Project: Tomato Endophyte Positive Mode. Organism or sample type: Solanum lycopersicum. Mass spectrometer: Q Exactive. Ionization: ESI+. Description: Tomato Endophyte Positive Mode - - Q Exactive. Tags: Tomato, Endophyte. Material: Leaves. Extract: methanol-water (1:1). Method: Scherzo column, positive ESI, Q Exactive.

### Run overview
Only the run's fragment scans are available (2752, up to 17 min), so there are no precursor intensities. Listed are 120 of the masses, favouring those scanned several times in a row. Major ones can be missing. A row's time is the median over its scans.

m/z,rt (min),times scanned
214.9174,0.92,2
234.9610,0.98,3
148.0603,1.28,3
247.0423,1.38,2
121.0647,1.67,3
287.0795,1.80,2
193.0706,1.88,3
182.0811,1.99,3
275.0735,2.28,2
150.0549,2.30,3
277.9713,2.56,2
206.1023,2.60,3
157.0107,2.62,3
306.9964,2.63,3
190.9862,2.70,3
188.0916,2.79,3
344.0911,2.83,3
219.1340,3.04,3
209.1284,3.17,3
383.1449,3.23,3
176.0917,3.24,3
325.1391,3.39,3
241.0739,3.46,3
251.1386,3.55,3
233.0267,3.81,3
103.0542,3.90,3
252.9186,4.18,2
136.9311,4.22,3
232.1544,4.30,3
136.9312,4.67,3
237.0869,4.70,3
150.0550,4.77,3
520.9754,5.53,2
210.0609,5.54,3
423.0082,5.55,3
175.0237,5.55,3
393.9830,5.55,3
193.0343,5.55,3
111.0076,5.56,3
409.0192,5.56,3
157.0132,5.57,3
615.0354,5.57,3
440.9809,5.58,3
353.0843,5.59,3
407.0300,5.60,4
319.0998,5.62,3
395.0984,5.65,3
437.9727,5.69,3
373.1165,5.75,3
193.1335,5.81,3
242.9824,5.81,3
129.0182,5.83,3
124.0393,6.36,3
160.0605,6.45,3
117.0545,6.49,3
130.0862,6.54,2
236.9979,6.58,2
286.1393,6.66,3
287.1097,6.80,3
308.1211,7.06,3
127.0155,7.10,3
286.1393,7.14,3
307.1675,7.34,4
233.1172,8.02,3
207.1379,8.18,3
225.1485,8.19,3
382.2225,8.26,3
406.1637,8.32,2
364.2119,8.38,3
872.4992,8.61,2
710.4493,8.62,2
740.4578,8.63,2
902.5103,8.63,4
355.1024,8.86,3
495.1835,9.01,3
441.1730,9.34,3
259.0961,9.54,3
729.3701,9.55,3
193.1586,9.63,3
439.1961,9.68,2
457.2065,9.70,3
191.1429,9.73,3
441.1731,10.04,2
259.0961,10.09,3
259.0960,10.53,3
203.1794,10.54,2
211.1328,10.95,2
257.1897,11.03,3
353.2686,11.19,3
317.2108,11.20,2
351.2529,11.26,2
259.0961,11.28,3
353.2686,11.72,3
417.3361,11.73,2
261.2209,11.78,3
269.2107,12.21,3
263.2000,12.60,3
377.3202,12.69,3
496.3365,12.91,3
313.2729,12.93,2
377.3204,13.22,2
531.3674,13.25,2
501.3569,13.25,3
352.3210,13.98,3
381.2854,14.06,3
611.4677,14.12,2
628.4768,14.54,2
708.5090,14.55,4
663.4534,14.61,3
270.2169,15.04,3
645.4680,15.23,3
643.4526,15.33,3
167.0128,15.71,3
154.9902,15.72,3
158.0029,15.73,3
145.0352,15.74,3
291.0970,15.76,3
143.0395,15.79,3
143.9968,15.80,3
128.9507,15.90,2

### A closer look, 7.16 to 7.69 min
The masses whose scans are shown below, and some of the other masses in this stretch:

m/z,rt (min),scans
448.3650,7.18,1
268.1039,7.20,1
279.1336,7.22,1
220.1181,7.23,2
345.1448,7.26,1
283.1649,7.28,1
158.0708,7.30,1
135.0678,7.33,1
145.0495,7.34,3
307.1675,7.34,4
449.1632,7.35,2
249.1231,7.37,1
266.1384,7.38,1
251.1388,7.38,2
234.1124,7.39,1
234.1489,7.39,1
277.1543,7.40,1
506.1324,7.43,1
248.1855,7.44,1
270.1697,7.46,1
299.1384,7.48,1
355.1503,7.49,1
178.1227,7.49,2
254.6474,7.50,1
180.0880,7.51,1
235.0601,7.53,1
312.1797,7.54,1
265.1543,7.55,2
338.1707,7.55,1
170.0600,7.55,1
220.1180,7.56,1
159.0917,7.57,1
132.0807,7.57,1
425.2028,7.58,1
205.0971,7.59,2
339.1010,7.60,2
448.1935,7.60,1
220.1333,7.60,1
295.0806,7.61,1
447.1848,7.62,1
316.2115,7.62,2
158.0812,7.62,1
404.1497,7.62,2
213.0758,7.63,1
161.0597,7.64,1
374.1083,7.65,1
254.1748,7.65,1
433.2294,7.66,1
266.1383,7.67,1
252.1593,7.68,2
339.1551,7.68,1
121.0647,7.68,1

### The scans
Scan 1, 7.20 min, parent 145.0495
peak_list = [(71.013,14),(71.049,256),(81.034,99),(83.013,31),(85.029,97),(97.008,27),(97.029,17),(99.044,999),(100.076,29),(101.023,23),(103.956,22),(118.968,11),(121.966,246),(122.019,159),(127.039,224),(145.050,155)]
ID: Composition C6H9O4+; not identified further. Estimated probability 1.00.
Assigned peaks: 71.049 C4H7O+ (loss of C2H2O3); 81.034 C5H5O+ (loss of CH2O2 + H2O); 85.029 C4H5O2+ (loss of C2H4O2); 99.044 C5H7O2+ (loss of CH2O2); 127.039 C6H7O3+ (loss of H2O); 145.050 precursor

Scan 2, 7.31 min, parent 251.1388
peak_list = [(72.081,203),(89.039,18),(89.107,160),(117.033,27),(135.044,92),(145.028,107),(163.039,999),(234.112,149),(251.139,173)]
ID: Level 2: Caffeoyl putrescin | C13H18N2O3 | [M+H]+ | NCCCCNC(=O)C=Cc1ccc(O)c(O)c1. Class: Phenylpropanoids and polyketides > Cinnamic acids and derivatives.
Assigned peaks: 72.081 C4H10N+; 89.039 C7H5+; 89.107 C4H13N2+; 117.033 C8H5O+; 135.044 C8H7O2+; 163.039 C9H7O3+ caffeoyl acylium; 234.112 C13H16NO3+ (loss of NH3); 251.139 precursor

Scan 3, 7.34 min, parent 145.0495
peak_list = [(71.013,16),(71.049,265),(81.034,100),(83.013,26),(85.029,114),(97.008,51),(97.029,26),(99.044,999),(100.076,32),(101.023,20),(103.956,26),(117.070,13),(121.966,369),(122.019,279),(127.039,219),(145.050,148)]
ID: Composition C6H9O4+; not identified further. Estimated probability 1.00.
Assigned peaks: 71.049 C4H7O+ (loss of C2H2O3); 81.034 C5H5O+ (loss of CH2O2 + H2O); 85.029 C4H5O2+ (loss of C2H4O2); 99.044 C5H7O2+ (loss of CH2O2); 127.039 C6H7O3+ (loss of H2O); 145.050 precursor

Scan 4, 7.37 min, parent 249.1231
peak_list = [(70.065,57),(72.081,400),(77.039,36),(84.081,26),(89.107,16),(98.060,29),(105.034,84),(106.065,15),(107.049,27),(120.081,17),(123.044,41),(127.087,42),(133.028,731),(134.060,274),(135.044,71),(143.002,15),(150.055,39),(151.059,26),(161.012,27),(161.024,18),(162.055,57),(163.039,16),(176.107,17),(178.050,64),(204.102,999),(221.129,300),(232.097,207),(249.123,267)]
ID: Composition C13H17N2O3+; not identified further. Estimated probability 0.98.
Ranked candidates for C13H16N2O3 [M+H]+: NCCCCNC(=O)C=CC1=CC(=O)C(=O)C=C1 (in silico), p=0.17; other, p=0.83
Assigned peaks: 70.065 C4H8N+; 72.081 C4H10N+; 105.034 C7H5O+; 123.044 C7H7O2+; 127.087 C6H11N2O+; 133.028 C8H5O2+; 134.060 C8H8NO+; 135.044 C8H7O2+; 162.055 C9H8NO2+ (loss of C4H9NO); 178.050 C9H8NO3+ (loss of C4H9N); 204.102 C12H14NO2+ (loss of CH3NO); 221.129 C12H17N2O2+ (loss of CO); 232.097 C13H14NO3+ (loss of NH3); 249.123 precursor

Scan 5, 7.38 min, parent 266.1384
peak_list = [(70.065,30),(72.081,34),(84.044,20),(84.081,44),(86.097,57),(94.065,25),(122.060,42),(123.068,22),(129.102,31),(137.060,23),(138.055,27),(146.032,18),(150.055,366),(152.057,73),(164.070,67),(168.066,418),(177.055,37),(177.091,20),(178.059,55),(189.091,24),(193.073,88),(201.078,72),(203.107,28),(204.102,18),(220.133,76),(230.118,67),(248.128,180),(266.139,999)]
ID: Ion formula probably C14H20NO4+. Another ion of the same compound would help confirm this. Estimated probability 0.59.
Assigned peaks: 70.065 C4H8N+; 72.081 C4H10N+; 84.044 C4H6NO+; 84.081 C5H10N+; 86.097 C5H12N+; 94.065 C6H8N+; 122.060 C7H8NO+; 137.060 C8H9O2+; 138.055 C7H8NO2+; 150.055 C8H8NO2+; 164.070 C9H10NO2+; 168.066 C8H10NO3+ (loss of C6H10O); 177.055 C10H9O3+ (loss of C4H11NO); 177.091 C11H13O2+ (loss of C3H7NO2); 189.091 C12H13O2+ (loss of C2H7NO2); 193.073 C10H11NO3+•; 201.078 C12H11NO2+•; 203.107 C13H15O2+ (loss of CH5NO2); 204.102 C12H14NO2+ (loss of C2H6O2); 220.133 C13H18NO2+ (loss of CH2O2); 230.118 C14H16NO2+ (loss of 2 H2O); 248.128 C14H18NO3+ (loss of H2O); 266.139 precursor

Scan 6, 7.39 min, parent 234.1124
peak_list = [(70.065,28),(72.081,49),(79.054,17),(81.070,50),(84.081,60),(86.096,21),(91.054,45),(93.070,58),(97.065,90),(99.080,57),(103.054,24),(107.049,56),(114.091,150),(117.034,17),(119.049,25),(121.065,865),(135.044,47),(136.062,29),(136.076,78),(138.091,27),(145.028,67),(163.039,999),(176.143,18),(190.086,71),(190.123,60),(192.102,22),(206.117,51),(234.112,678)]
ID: Comes out with scan 2, and together they fit one molecule, C13H18N2O3, as [M+H]+ there and [M+H-NH3]+ here. The ion is then C13H16NO3+.
Assigned peaks: 72.081 C4H10N+; 81.070 C6H9+; 84.081 C5H10N+; 91.054 C7H7+; 93.070 C7H9+; 97.065 C6H9O+; 99.080 C6H11O+; 107.049 C7H7O+; 114.091 C6H12NO+; 121.065 C8H9O+; 135.044 C8H7O2+ (loss of C5H9NO); 136.076 C8H10NO+ (loss of C5H6O2); 145.028 C9H5O2+ (loss of C4H11NO); 163.039 C9H7O3+ (loss of C4H9N); 190.086 C11H12NO2+ (loss of C2H4O); 190.123 C12H16NO+ (loss of CO2); 206.117 C12H16NO2+ (loss of CO); 234.112 precursor

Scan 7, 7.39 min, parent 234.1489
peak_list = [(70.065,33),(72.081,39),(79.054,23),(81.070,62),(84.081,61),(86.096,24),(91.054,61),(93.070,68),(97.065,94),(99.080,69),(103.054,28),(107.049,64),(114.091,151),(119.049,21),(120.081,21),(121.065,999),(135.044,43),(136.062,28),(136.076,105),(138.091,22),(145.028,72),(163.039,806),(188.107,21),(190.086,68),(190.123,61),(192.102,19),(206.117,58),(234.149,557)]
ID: Composition C14H20NO2+; not identified further. Estimated probability 1.00.
Assigned peaks: 81.070 C6H9+; 84.081 C5H10N+; 91.054 C7H7+; 93.070 C7H9+; 97.065 C6H9O+; 99.080 C6H11O+; 107.049 C7H7O+; 114.091 C6H12NO+; 121.065 C8H9O+; 135.044 C8H7O2+ (loss of C6H13N); 136.076 C8H10NO+ (loss of C6H10O); 190.086 C11H12NO2+ (loss of C3H8); 190.123 C12H16NO+ (loss of C2H4O); 206.117 C12H16NO2+ (loss of C2H4); 234.149 precursor

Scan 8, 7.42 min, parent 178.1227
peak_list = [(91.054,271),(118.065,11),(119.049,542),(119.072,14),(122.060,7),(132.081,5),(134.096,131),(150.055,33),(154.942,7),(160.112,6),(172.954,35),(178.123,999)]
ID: Composition C11H16NO+; not identified further. Estimated probability 1.00.
Assigned peaks: 91.054 C7H7+ (loss of C4H9NO); 119.049 C8H7O+ (loss of C3H9N); 134.096 C9H12N+ (loss of C2H4O); 178.123 precursor

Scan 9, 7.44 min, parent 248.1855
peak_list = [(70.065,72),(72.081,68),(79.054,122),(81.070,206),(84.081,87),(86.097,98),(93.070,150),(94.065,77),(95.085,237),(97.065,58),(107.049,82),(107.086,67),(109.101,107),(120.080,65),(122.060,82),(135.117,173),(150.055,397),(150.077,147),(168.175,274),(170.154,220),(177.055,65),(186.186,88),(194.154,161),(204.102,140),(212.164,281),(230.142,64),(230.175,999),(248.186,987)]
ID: Likely formula C12H25NO4 ([M+H]+, ion C12H26NO4+). Estimated probability 0.97.
Assigned peaks: 70.065 C4H8N+; 72.081 C4H10N+; 79.054 C6H7+; 81.070 C6H9+; 84.081 C5H10N+; 86.097 C5H12N+; 93.070 C7H9+; 94.065 C6H8N+; 95.085 C7H11+; 97.065 C6H9O+; 107.049 C7H7O+; 107.086 C8H11+; 109.101 C8H13+; 120.080 C8H10N+; 122.060 C7H8NO+; 135.117 C10H15+; 168.175 C11H22N+ (loss of CH4O4); 170.154 C10H20NO+ (loss of C2H6O3); 186.186 C11H24NO+ (loss of CH2O3); 194.154 C12H20NO+ (loss of 3 H2O); 212.164 C12H22NO2+ (loss of 2 H2O); 230.175 C12H24NO3+ (loss of H2O); 248.186 precursor

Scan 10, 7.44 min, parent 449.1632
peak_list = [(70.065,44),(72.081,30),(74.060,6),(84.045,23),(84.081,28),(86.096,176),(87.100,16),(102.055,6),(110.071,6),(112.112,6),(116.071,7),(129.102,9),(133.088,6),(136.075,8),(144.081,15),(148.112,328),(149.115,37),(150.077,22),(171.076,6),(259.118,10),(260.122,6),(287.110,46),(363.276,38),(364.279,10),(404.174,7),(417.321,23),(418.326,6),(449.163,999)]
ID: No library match. Ranked ion formulas (unconfirmed): C24H25N4O3S+ 0.13. Neutral losses: C6H10O5 to 287.110. Fragments with one fitting formula: 150.077 C6H8N5+, 148.112 C10H14N+, 86.096 C5H12N+, 84.081 C5H10N+, 84.045 C4H6NO+, 72.081 C4H10N+, 70.065 C4H8N+. Possible markers: 86.096 (leucine or isoleucine immonium).

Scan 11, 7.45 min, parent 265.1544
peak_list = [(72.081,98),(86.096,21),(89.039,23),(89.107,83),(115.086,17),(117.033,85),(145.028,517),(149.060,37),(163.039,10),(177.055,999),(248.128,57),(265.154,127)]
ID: Putatively Feruloylputrescine (C14H20N2O3, [M+H]+): COc1cc(C=CC(=O)NCCCCN)ccc1O. (Cinnamic acids and derivatives).
Assigned peaks: 72.081 C4H10N+; 89.039 C7H5+; 89.107 C4H13N2+; 115.086 C5H11N2O+; 117.033 C8H5O+; 145.028 C9H5O2+; 149.060 C9H9O2+; 163.039 C9H7O3+ caffeoyl acylium; 177.055 C10H9O3+ feruloyl acylium; 248.128 C14H18NO3+ (loss of NH3); 265.154 precursor

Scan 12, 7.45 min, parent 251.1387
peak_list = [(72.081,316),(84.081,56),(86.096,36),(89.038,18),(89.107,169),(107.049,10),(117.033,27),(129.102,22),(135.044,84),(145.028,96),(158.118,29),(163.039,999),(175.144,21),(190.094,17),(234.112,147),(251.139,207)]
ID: Putatively Caffeoyl putrescin (C13H18N2O3, [M+H]+): NCCCCNC(=O)C=Cc1ccc(O)c(O)c1. (Phenylpropanoids and polyketides / Cinnamic acids and derivatives).
Assigned peaks: 72.081 C4H10N+; 89.038 C7H5+; 89.107 C4H13N2+; 107.049 C7H7O+; 117.033 C8H5O+; 135.044 C8H7O2+; 163.039 C9H7O3+ caffeoyl acylium; 234.112 C13H16NO3+ (loss of NH3); 251.139 precursor

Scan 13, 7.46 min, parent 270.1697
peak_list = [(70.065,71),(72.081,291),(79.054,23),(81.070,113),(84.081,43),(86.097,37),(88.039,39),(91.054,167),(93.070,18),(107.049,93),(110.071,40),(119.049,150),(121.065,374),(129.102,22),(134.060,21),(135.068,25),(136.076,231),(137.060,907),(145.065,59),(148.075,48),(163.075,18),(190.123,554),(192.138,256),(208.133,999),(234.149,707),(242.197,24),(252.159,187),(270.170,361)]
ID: Likely formula C14H23NO4 ([M+H]+, ion C14H24NO4+). Estimated probability 0.98.
Assigned peaks: 70.065 C4H8N+; 72.081 C4H10N+; 81.070 C6H9+; 84.081 C5H10N+; 91.054 C7H7+; 107.049 C7H7O+; 119.049 C8H7O+; 121.065 C8H9O+; 136.076 C8H10NO+; 137.060 C8H9O2+; 145.065 C10H9O+; 148.075 C9H10NO+; 190.123 C12H16NO+; 192.138 C12H18NO+ (loss of C2H6O3); 208.133 C12H18NO2+ (loss of C2H6O2); 234.149 C14H20NO2+ (loss of 2 H2O); 252.159 C14H22NO3+ (loss of H2O); 270.170 precursor

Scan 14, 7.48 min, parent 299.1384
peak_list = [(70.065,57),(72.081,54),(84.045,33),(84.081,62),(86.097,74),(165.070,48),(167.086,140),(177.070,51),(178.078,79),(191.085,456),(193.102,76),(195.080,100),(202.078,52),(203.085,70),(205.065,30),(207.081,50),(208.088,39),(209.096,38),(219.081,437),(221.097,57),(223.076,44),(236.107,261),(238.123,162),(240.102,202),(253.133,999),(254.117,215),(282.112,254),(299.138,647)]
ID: Likely formula C17H18N2O3 ([M+H]+, ion C17H19N2O3+). Estimated probability 0.97. Likely class: Carboxylic acids and derivatives.
Assigned peaks: 70.065 C4H8N+; 72.081 C4H10N+; 84.081 C5H10N+; 86.097 C5H12N+; 165.070 C13H9+; 167.086 C13H11+; 177.070 C14H9+; 191.085 C15H11+; 193.102 C15H13+; 195.080 C14H11O+; 203.085 C16H11+; 207.081 C15H11O+ (loss of C2H8N2O2); 219.081 C16H11O+; 236.107 C16H14NO+ (loss of CH5NO2); 238.123 C16H16NO+ (loss of CH3NO2); 240.102 C15H14NO2+ (loss of C2H5NO); 253.133 C16H17N2O+ (loss of CH2O2); 254.117 C16H16NO2+ (loss of CH3NO); 282.112 C17H16NO3+ (loss of NH3); 299.138 precursor

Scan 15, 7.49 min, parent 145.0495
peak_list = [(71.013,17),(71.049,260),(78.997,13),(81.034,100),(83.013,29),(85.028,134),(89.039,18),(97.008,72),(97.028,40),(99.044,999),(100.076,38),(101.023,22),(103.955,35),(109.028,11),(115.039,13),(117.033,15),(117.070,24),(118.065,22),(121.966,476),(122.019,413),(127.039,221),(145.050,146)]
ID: Composition C6H9O4+; not identified further. Estimated probability 1.00.
Assigned peaks: 71.049 C4H7O+ (loss of C2H2O3); 81.034 C5H5O+ (loss of CH2O2 + H2O); 85.028 C4H5O2+ (loss of C2H4O2); 97.028 C5H5O2+ (loss of CH4O2); 99.044 C5H7O2+ (loss of CH2O2); 127.039 C6H7O3+ (loss of H2O); 145.050 precursor

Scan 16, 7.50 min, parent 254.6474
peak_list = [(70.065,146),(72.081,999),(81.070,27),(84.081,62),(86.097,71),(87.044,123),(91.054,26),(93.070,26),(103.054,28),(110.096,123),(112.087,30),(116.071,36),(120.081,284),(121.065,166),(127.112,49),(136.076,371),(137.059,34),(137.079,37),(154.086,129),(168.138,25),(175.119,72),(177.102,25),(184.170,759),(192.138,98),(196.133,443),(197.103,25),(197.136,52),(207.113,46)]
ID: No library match. No confident formula.

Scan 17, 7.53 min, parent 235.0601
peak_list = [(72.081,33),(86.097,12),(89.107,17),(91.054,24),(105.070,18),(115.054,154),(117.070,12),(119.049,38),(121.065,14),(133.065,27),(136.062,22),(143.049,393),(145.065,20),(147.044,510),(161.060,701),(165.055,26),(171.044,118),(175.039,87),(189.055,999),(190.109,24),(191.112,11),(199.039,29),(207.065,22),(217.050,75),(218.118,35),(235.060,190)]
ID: Composition C12H11O5+; not identified further. Estimated probability 1.00.
Assigned peaks: 115.054 C9H7+; 143.049 C10H7O+ (loss of C2H4O4); 147.044 C9H7O2+ (loss of C3H4O3); 161.060 C10H9O2+ (loss of C2H2O3); 171.044 C11H7O2+ (loss of CH2O2 + H2O); 175.039 C10H7O3+ (loss of C2H4O2); 189.055 C11H9O3+ (loss of CH2O2); 217.050 C12H9O4+ (loss of H2O); 235.060 precursor

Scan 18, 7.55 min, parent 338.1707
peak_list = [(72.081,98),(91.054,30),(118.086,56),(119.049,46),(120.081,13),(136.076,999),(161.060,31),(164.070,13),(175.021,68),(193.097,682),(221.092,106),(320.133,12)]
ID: Likely formula C16H23N3O5 ([M+H]+, ion C16H24N3O5+). Estimated probability 0.98.
Ranked candidates for C16H23N3O5 [M+H]+: Gly-Tyr-Val, CC(C)C(NC(=O)C(Cc1ccc(O)cc1)NC(=O)CN)C(=O)O, p=0.43; Tyr-Gly-Val, CC(C)C(NC(=O)CNC(=O)C(N)Cc1ccc(O)cc1)C(=O)O, p=0.03; other, p=0.54
Assigned peaks: 72.081 C4H10N+; 118.086 C5H12NO2+; 119.049 C8H7O+; 136.076 C8H10NO+; 193.097 C10H13N2O2+; 221.092 C11H13N2O3+

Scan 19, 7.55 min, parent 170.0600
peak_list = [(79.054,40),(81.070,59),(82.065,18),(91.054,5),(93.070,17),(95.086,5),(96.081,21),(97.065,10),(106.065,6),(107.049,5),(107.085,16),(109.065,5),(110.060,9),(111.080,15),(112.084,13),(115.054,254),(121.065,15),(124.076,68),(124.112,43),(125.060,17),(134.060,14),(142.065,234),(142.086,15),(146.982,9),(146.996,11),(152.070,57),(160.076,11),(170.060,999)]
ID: Composition C11H8NO+; not identified further. Estimated probability 1.00.
Assigned peaks: 115.054 C9H7+ (loss of C2HNO); 142.065 C10H8N+ (loss of CO); 170.060 precursor

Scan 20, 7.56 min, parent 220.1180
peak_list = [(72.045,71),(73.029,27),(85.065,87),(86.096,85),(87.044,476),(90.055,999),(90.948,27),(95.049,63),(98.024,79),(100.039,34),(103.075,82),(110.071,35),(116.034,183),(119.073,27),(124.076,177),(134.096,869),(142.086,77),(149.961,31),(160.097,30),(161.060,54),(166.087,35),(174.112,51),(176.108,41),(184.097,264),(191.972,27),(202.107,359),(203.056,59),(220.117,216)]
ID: Tentative: pantothenic acid (C9H17NO5, [M+H]+), C(=O)(NCCC(=O)O)C(O)C(C)(C)CO, or a close isomer. (Organic oxygen compounds > Organooxygen compounds).
Assigned peaks: 72.045 C3H6NO+; 73.029 C3H5O2+; 85.065 C5H9O+; 86.096 C5H12N+; 90.055 C3H8NO2+; 95.049 C6H7O+; 98.024 C4H4NO2+; 100.039 C4H6NO2+; 103.075 C5H11O2+; 116.034 C4H6NO3+; 124.076 C7H10NO+; 142.086 C7H12NO2+ (loss of C2H6O3); 160.097 C7H14NO3+ (loss of C2H4O2); 166.087 C9H12NO2+ (loss of 3 H2O); 174.112 C8H16NO3+ (loss of CH2O2); 184.097 C9H14NO3+ (loss of 2 H2O); 202.107 C9H16NO4+ (loss of H2O); 220.117 precursor

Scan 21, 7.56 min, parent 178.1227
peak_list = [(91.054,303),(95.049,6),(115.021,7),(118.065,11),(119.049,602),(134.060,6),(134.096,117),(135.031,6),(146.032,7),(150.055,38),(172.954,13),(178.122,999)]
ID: Composition C11H16NO+; not identified further. Estimated probability 1.00.
Ranked candidates for C11H16NO [M]+: [(E)-2-(4-hydroxyphenyl)ethenyl]-trimethylazanium, C[N+](C)(C)C=Cc1ccc(O)cc1, p=0.12; trimethyl(phenacyl)azanium, C[N+](C)(C)CC(=O)c1ccccc1, p=0.10; trimethyl-(4-methylbenzoyl)azanium, Cc1ccc(C(=O)[N+](C)(C)C)cc1, p=0.06; (2-formylphenyl)methyl-trimethylazanium, C[N+](C)(C)Cc1ccccc1C=O, p=0.05; other, p=0.67
Assigned peaks: 91.054 C7H7+ (loss of C4H9NO); 119.049 C8H7O+ (loss of C3H9N); 134.096 C9H12N+ (loss of C2H4O); 178.122 precursor

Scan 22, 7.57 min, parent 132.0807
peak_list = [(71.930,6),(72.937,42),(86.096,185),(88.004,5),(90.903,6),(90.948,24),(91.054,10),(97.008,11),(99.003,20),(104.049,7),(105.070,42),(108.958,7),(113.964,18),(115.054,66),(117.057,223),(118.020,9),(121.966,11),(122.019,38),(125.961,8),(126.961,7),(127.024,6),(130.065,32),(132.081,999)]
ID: Composition C9H10N+; not identified further. Estimated probability 1.00. Likely class: Indoles and derivatives.
Assigned peaks: 91.054 C7H7+ (loss of C2H3N); 105.070 C8H9+ (loss of HCN); 115.054 C9H7+ (loss of NH3); 117.057 C8H7N+•; 132.081 precursor

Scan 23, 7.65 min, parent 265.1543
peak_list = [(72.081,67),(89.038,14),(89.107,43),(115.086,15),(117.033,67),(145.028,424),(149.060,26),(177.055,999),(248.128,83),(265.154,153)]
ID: Feruloylputrescine, C14H20N2O3, [M+H]+, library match (level 2). SMILES COc1cc(C=CC(=O)NCCCCN)ccc1O A positional isomer or stereoisomer could give the same spectrum. Belongs to Phenylpropanoids and polyketides > Cinnamic acids and derivatives.
Assigned peaks: 72.081 C4H10N+; 89.107 C4H13N2+; 115.086 C5H11N2O+; 117.033 C8H5O+; 145.028 C9H5O2+; 177.055 C10H9O3+ feruloyl acylium; 248.128 C14H18NO3+ (loss of NH3); 265.154 precursor

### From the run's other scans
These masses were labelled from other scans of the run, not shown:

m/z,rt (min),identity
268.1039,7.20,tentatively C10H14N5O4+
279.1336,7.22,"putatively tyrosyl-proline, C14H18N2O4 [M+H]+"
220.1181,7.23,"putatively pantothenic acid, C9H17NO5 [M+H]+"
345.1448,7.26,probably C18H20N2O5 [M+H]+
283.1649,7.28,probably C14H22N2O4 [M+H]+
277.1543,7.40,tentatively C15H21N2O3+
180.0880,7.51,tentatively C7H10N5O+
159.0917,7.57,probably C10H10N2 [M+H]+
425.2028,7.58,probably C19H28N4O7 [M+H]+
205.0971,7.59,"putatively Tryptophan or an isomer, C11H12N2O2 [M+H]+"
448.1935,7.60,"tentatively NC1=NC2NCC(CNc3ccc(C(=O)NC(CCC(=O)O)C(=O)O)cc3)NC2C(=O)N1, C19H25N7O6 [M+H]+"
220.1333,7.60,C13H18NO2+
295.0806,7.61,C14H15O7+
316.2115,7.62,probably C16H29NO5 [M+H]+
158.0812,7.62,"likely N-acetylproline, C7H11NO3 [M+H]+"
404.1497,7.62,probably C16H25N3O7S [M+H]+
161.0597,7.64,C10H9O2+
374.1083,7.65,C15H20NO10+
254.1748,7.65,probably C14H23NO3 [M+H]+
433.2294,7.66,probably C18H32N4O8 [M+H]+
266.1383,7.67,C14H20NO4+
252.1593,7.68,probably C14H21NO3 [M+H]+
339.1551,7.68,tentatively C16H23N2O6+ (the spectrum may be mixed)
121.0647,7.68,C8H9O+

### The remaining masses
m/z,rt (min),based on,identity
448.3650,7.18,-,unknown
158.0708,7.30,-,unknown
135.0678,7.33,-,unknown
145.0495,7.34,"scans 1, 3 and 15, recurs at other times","C6H9O4+ (perhaps background, or a peak's tail)"
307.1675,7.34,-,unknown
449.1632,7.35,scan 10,unknown
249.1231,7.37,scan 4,C13H17N2O3+
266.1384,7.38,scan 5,tentatively C14H20NO4+
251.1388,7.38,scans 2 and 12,"putatively Caffeoyl putrescin, C13H18N2O3 [M+H]+"
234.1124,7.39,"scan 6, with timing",probably [M+H-NH3]+ of the molecule that gives 251.1388 (putatively Caffeoyl putrescin)
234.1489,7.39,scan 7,C14H20NO2+
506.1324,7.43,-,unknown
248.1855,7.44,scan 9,probably C12H25NO4 [M+H]+
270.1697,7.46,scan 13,probably C14H23NO4 [M+H]+
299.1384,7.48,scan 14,probably C17H18N2O3 [M+H]+
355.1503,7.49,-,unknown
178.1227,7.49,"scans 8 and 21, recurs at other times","C11H16NO+ (perhaps background, or a peak's tail)"
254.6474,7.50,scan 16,unknown
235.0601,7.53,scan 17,C12H11O5+
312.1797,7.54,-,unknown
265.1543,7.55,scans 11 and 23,"putatively Feruloylputrescine, C14H20N2O3 [M+H]+"
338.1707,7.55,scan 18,probably C16H23N3O5 [M+H]+
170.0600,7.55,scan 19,C11H8NO+
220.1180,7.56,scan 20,"tentatively pantothenic acid or an isomer, C9H17NO5 [M+H]+"
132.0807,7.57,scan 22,C9H10N+
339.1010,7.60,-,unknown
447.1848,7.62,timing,probably [M+Na]+ of the molecule that gives 425.2028 (C19H28N4O7)
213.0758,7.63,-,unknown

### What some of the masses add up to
- At 7.38 min, 2 masses probably come from one molecule, putatively Caffeoyl putrescin (C13H18N2O3): 251.1388 [M+H]+ and 234.1124 [M+H-NH3]+.
- At 7.58 min, 2 masses probably come from one molecule, C19H28N4O7: 425.2028 [M+H]+ and 447.1848 [M+Na]+.